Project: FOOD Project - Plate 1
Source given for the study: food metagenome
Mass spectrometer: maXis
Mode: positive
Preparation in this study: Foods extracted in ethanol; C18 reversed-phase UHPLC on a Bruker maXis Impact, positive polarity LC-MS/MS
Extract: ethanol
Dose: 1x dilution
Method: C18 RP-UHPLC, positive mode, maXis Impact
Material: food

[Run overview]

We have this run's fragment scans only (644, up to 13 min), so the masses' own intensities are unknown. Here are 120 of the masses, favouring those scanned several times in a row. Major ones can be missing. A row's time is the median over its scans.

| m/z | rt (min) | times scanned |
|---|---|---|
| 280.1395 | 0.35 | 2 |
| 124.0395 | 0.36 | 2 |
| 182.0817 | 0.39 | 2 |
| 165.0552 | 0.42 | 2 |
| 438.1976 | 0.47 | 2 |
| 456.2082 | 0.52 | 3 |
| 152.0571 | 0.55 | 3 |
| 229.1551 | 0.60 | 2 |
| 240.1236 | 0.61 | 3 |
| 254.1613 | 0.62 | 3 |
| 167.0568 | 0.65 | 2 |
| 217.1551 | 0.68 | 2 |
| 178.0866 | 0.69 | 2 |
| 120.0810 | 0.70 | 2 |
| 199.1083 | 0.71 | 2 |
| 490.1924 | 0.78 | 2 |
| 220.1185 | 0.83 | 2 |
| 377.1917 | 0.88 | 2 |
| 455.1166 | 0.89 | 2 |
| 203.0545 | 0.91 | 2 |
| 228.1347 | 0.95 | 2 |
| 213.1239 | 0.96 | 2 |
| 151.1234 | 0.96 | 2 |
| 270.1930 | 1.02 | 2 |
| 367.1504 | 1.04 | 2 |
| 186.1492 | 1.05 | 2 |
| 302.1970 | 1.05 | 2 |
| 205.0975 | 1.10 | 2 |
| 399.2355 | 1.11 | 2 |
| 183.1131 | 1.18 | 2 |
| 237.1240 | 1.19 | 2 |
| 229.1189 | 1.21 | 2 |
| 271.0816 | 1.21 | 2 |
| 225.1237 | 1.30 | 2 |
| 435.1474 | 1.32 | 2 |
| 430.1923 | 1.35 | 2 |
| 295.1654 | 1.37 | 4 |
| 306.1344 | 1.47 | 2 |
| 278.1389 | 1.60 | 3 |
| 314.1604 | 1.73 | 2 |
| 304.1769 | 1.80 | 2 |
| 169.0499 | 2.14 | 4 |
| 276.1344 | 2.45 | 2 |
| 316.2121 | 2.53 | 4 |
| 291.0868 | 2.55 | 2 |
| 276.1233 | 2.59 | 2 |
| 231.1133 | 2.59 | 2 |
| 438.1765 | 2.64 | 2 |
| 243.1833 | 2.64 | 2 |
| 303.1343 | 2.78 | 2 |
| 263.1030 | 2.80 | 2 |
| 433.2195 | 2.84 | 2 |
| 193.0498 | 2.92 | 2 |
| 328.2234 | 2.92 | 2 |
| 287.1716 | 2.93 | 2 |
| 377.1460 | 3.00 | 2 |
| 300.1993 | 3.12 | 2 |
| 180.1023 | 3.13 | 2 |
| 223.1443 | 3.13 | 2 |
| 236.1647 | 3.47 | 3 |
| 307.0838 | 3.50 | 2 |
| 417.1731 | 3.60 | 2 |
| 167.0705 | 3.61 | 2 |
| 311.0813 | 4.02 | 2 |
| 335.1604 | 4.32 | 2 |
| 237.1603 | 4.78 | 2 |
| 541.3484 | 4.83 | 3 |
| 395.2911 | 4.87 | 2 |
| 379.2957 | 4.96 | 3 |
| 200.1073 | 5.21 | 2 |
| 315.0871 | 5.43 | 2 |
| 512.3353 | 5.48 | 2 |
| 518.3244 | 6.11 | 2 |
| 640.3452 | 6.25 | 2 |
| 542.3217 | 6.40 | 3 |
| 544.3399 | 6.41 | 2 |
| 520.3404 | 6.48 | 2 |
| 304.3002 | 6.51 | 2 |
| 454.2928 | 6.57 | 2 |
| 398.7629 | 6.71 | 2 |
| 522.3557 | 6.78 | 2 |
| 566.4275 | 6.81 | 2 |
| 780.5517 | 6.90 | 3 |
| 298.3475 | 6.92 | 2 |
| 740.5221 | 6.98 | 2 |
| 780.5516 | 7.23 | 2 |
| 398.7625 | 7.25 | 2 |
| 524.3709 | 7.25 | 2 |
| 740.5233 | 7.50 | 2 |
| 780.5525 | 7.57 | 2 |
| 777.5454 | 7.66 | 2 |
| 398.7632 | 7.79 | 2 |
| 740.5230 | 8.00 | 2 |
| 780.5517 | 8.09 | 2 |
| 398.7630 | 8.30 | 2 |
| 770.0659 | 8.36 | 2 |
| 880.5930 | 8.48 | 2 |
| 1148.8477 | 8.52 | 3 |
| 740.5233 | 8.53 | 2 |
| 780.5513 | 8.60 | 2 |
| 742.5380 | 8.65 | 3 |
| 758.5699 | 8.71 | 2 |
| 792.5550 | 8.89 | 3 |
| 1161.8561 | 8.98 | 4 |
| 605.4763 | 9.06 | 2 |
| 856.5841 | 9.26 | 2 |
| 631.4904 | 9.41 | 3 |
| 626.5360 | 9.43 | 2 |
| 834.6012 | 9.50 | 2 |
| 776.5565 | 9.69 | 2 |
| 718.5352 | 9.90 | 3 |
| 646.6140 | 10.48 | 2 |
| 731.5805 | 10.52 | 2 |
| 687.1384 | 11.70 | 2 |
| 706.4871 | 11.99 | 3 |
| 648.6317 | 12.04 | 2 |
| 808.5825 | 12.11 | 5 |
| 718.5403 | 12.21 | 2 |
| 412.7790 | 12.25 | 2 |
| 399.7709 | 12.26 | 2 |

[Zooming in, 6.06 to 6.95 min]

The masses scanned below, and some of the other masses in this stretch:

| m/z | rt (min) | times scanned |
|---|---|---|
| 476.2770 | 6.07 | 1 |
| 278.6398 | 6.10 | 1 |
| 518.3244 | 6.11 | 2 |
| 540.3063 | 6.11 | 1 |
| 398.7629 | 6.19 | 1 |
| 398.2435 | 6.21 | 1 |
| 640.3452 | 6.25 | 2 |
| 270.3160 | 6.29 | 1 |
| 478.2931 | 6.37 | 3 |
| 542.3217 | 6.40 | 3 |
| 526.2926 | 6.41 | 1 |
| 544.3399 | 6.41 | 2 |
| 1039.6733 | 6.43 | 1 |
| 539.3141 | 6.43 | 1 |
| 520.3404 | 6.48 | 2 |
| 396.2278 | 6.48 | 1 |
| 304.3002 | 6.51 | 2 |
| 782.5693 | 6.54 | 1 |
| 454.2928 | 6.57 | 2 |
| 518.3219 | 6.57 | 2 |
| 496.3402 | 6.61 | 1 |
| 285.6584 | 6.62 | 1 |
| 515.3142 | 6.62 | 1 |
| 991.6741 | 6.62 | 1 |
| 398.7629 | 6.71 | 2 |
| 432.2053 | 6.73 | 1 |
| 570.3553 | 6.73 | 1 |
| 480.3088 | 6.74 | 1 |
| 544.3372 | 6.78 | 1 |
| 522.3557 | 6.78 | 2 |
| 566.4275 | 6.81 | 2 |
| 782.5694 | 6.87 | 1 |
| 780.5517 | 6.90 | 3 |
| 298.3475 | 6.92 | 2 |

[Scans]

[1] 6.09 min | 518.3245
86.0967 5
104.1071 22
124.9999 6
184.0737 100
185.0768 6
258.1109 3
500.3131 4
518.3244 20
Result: LPC 18:3, C26H48NO7P, [M+H]+; lysophosphatidylcholine by its class-specific fragments.
Peak assignments:
  86.0967 C5H12N+
  104.1071 C5H14NO+
  124.9999 C2H6O4P+
  184.0737 C5H15NO4P+
  518.3244 C26H49NO7P+ (precursor)

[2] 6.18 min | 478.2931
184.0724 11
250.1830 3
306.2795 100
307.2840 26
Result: [M+H]+ of C23H44NO7P; a weak lead is GP-NAE 18:2, CCCCCC=CCC=CCCCCCCCC(=O)NCCOP(=O)(O)OCC(O)CO or something close to it. (p = 0.58).
Peak assignments:
  306.2795 C20H36NO+

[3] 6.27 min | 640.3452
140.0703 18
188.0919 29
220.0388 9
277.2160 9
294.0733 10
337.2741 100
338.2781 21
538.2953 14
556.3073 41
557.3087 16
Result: C29H55NO12P+; most likely C29H54NO12P as [M+H]+. No structure assigned. (p = 0.95).
Peak assignments:
  140.0703 C7H10NO2+
  188.0919 C8H14NO4+
  277.2160 C18H29O2+
  294.0733 C10H17NO7P+
  337.2741 C21H37O3+
  538.2953 C28H45NO7P+
Possible structures for C29H54NO12P [M+H]+ (probability):
  44% CCCCCC=CCC=CCCCCCCCC(=O)OCC(O)COP(=O)(O)OCCNCC1(O)OCC(O)C(O)C1O
  27% CCCCCC=CCC=CCCCCCCCC(=O)OC(CO)COP(=O)(O)OCCNCC1(O)OCC(O)C(O)C1O
  6% Hexosyl LPE 18:2, CCCCCC=CCC=CCCCCCCCC(=O)OC(CO)COP(=O)(O)OCCNC1OC(CO)C(O)C(O)C1O
  23% other

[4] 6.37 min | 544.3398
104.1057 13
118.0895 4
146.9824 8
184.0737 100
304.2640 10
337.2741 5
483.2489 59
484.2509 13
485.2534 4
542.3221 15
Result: Likely the lipid LPC 20:4 (C28H50NO7P, [M+H]+). (p = 0.72).
Peak assignments:
  184.0737 C5H15NO4P+
  304.2640 C20H34NO+
  337.2741 C21H37O3+

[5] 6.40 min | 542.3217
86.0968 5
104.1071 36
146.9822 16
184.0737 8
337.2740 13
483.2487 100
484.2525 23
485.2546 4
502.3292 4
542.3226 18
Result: C26H50NNaO7P+; most likely C26H50NO7P as [M+Na]+. No structure assigned. (p = 0.99).
Peak assignments:
  86.0968 C5H12N+
  104.1071 C5H14NO+
  146.9822 C2H5NaO4P+
  337.2740 C21H37O3+
  483.2487 C23H41NaO7P+ loss of C3H9N

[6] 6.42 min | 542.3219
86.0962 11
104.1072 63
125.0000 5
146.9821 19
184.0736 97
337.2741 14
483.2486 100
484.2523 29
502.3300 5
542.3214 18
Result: The ion is C26H50NNaO7P+. (p = 0.97).
Peak assignments:
  86.0962 C5H12N+
  104.1072 C5H14NO+
  146.9821 C2H5NaO4P+
  337.2741 C21H37O3+
  483.2486 C23H41NaO7P+ loss of C3H9N

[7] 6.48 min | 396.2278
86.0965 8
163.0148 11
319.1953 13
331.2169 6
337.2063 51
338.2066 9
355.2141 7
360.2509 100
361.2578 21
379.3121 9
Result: Neutral losses: HCl to 360.2509. Low-mass fragments fit 86.0965 C5H12N+. No confident formula. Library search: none.

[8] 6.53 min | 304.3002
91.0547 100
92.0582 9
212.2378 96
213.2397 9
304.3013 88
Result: [M]+ of C21H38N: Benzododecinium, CCCCCCCCCCCC[N+](C)(C)Cc1ccccc1, or an isomer much like it. (p = 0.96).
Peak assignments:
  91.0547 C7H7+
  212.2378 C14H30N+ loss of C7H8
  304.3013 C21H38N+ (precursor)

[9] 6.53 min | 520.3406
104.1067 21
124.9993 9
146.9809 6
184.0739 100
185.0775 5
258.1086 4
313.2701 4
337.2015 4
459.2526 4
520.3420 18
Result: Elutes with scan 5, and together they fit one molecule, C26H50NO7P, as [M+Na]+ there and [M+H]+ here. The ion is then C26H51NO7P+.
Peak assignments:
  104.1067 C5H14NO+
  124.9993 C2H6O4P+
  184.0739 C5H15NO4P+
  520.3420 C26H51NO7P+ (precursor)

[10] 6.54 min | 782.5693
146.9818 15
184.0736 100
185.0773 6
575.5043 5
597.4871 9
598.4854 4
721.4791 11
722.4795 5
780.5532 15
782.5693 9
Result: Ion formula probably C44H81NO8P+. (p = 0.70). Likely class: Glycerophospholipids.
Peak assignments:
  184.0736 C5H15NO4P+
  575.5043 C37H67O4+
  598.4854 C38H64NO4+
  782.5693 C44H81NO8P+ (precursor)

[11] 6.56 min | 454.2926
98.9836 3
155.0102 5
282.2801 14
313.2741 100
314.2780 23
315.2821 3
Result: Fragments are those of a lysophosphatidylethanolamine. Mass fits LPE 16:0, C21H44NO7P, as [M+H]+.
Peak assignments:
  155.0102 C3H8O5P+
  282.2801 C18H36NO+
  313.2741 C19H37O3+

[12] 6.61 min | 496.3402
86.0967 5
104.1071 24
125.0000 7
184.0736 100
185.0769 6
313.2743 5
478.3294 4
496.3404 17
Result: Fragments are those of a lysophosphatidylcholine. Mass fits LPC 16:0, C24H50NO7P, as [M+H]+.
Peak assignments:
  86.0967 C5H12N+
  104.1071 C5H14NO+
  125.0000 C2H6O4P+
  184.0736 C5H15NO4P+
  313.2743 C19H37O3+
  496.3404 C24H51NO7P+ (precursor)

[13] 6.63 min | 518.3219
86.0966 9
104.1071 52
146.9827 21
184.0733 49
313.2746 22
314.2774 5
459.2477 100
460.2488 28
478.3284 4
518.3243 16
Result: Elutes with scan 12, and the two masses fit one molecule, C24H50NO7P, as [M+H]+ there and [M+Na]+ here. C24H50NO7P, [M+Na]+: LPC 16:0 or an isomer (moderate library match). Branching and the place of the chain on the backbone are not determined.
Peak assignments:
  86.0966 C5H12N+
  104.1071 C5H14NO+
  146.9827 C2H5NaO4P+
  313.2746 C19H37O3+
  459.2477 C21H41NaO7P+ loss of C3H9N
  518.3243 C24H50NNaO7P+ (precursor)

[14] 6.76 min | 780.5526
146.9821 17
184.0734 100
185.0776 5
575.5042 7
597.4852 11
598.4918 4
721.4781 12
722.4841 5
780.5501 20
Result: Ion formula probably C42H80NNaO8P+. (p = 0.62).
Peak assignments:
  146.9821 C2H5NaO4P+
  598.4918 C33H70NNaO4P+
  721.4781 C39H71NaO8P+ loss of C3H9N

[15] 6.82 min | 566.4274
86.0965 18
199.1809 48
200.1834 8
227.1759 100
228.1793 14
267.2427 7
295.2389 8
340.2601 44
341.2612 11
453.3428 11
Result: C30H56N5O5+; most likely C30H55N5O5 as [M+H]+. No structure assigned. (p = 0.99).
Peak assignments:
  86.0965 C5H12N+
  199.1809 C11H23N2O+
  227.1759 C12H23N2O2+
  267.2427 C16H31N2O+
  295.2389 C17H31N2O2+
  340.2601 C18H34N3O3+
  453.3428 C24H45N4O4+
Possible structures for C30H55N5O5 [M+H]+ (probability):
  19% CC(C)CC1NC(=O)C(CC(C)C)NC(=O)C(CC(C)C)NC(=O)C(CC(C)C)NC(=O)C(CC(C)C)NC1=O
  13% Viscumamide, CCC(C)C1NC(=O)C(CC(C)C)NC(=O)C(C(C)CC)NC(=O)C(CC(C)C)NC(=O)C(CC(C)C)NC1=O
  7% Clavatustide C, CCC(C)C1NC(=O)C(CC(C)C)NC(=O)C(CC(C)C)NC(=O)C(CC(C)C)NC(=O)C(C(C)CC)NC1=O
  7% Cyclo-(L-Ile-Leu-Leu-Leu-Leu), CCC(C)C1NC(=O)C(CC(C)C)NC(=O)C(CC(C)C)NC(=O)C(CC(C)C)NC(=O)C(CC(C)C)NC1=O
  54% other

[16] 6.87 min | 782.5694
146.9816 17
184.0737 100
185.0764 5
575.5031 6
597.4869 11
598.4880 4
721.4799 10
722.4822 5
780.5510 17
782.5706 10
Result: Ion formula probably C44H81NO8P+. (p = 0.70).
Peak assignments:
  184.0737 C5H15NO4P+
  575.5031 C37H67O4+
  782.5706 C44H81NO8P+ (precursor)

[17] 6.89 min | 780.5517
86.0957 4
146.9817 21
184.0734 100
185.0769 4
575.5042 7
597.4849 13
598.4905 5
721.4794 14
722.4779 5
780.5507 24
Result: Ion formula probably C42H80NNaO8P+. (p = 0.62).
Peak assignments:
  146.9817 C2H5NaO4P+
  721.4794 C39H71NaO8P+ loss of C3H9N
  722.4779 C38H70NNaO8P+ loss of C4H10
  780.5507 C42H80NNaO8P+ (precursor)

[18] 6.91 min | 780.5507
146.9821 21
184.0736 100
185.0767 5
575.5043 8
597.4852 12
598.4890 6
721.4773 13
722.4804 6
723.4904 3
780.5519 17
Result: Ion formula probably C42H80NNaO8P+. (p = 0.62).
Peak assignments:
  146.9821 C2H5NaO4P+
  721.4773 C39H71NaO8P+ loss of C3H9N
  780.5519 C42H80NNaO8P+ (precursor)

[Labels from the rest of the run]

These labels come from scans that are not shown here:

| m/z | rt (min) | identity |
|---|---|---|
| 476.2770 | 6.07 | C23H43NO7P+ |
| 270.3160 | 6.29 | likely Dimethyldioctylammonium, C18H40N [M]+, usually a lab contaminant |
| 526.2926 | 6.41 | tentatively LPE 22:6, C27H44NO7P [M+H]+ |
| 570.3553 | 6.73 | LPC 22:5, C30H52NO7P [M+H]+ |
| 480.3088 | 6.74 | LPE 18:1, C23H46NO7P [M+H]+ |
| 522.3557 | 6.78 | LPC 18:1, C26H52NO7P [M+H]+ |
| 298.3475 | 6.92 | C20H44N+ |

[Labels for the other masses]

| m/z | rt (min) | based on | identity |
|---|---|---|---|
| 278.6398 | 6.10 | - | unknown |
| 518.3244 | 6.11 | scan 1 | LPC 18:3, C26H48NO7P [M+H]+ |
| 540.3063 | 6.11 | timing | probably [M+Na]+ of the molecule that gives 518.3244 (LPC 18:3) |
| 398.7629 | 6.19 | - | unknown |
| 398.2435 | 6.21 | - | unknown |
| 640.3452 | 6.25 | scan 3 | probably C29H54NO12P [M+H]+ |
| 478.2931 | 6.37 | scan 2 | tentatively GP-NAE 18:2 or an isomer, C23H44NO7P [M+H]+ |
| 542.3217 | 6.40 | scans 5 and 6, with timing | probably [M+Na]+ of the molecule that gives 520.3404 (C26H50NO7P) |
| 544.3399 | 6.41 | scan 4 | likely LPC 20:4, C28H50NO7P [M+H]+ |
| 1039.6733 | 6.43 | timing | probably [2M+H]+ of the molecule that gives 520.3404 (C26H50NO7P) |
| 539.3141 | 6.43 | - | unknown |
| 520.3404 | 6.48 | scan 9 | probably C26H50NO7P [M+H]+ |
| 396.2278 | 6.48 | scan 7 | unknown |
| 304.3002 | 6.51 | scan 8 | Benzododecinium or an isomer, C21H38N [M]+, usually a lab contaminant |
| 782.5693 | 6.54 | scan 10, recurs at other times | tentatively C44H81NO8P+ (perhaps background, or a peak's tail) |
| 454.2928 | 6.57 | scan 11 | LPE 16:0, C21H44NO7P [M+H]+ |
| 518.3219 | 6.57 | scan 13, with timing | probably [M+Na]+ of the molecule that gives 496.3402 (LPC 16:0) |
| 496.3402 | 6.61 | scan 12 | LPC 16:0, C24H50NO7P [M+H]+ |
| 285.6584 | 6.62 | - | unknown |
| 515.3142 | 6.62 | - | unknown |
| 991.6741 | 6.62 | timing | probably [2M+H]+ of the molecule that gives 496.3402 (LPC 16:0) |
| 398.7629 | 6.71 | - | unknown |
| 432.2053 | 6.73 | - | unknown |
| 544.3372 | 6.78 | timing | probably [M+Na]+ of the molecule that gives 522.3557 (LPC 18:1) |
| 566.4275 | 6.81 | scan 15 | probably C30H55N5O5 [M+H]+ |
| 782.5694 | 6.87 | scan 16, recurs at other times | tentatively C44H81NO8P+ (perhaps background, or a peak's tail) |
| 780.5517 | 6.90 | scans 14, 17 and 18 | tentatively C42H80NNaO8P+ |

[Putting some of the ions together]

- At 6.11 min, 2 masses probably come from one molecule, LPC 18:3 (C26H48NO7P): 518.3244 [M+H]+ and 540.3063 [M+Na]+.
- At 6.48 min, 3 masses probably come from one molecule, C26H50NO7P: 520.3404 [M+H]+, 542.3217 [M+Na]+ and 1039.6733 [2M+H]+.
- At 6.61 min, 3 masses probably come from one molecule, LPC 16:0 (C24H50NO7P): 496.3402 [M+H]+, 518.3219 [M+Na]+ and 991.6741 [2M+H]+.
- At 6.78 min, 2 masses probably come from one molecule, LPC 18:1 (C26H52NO7P): 522.3557 [M+H]+ and 544.3372 [M+Na]+.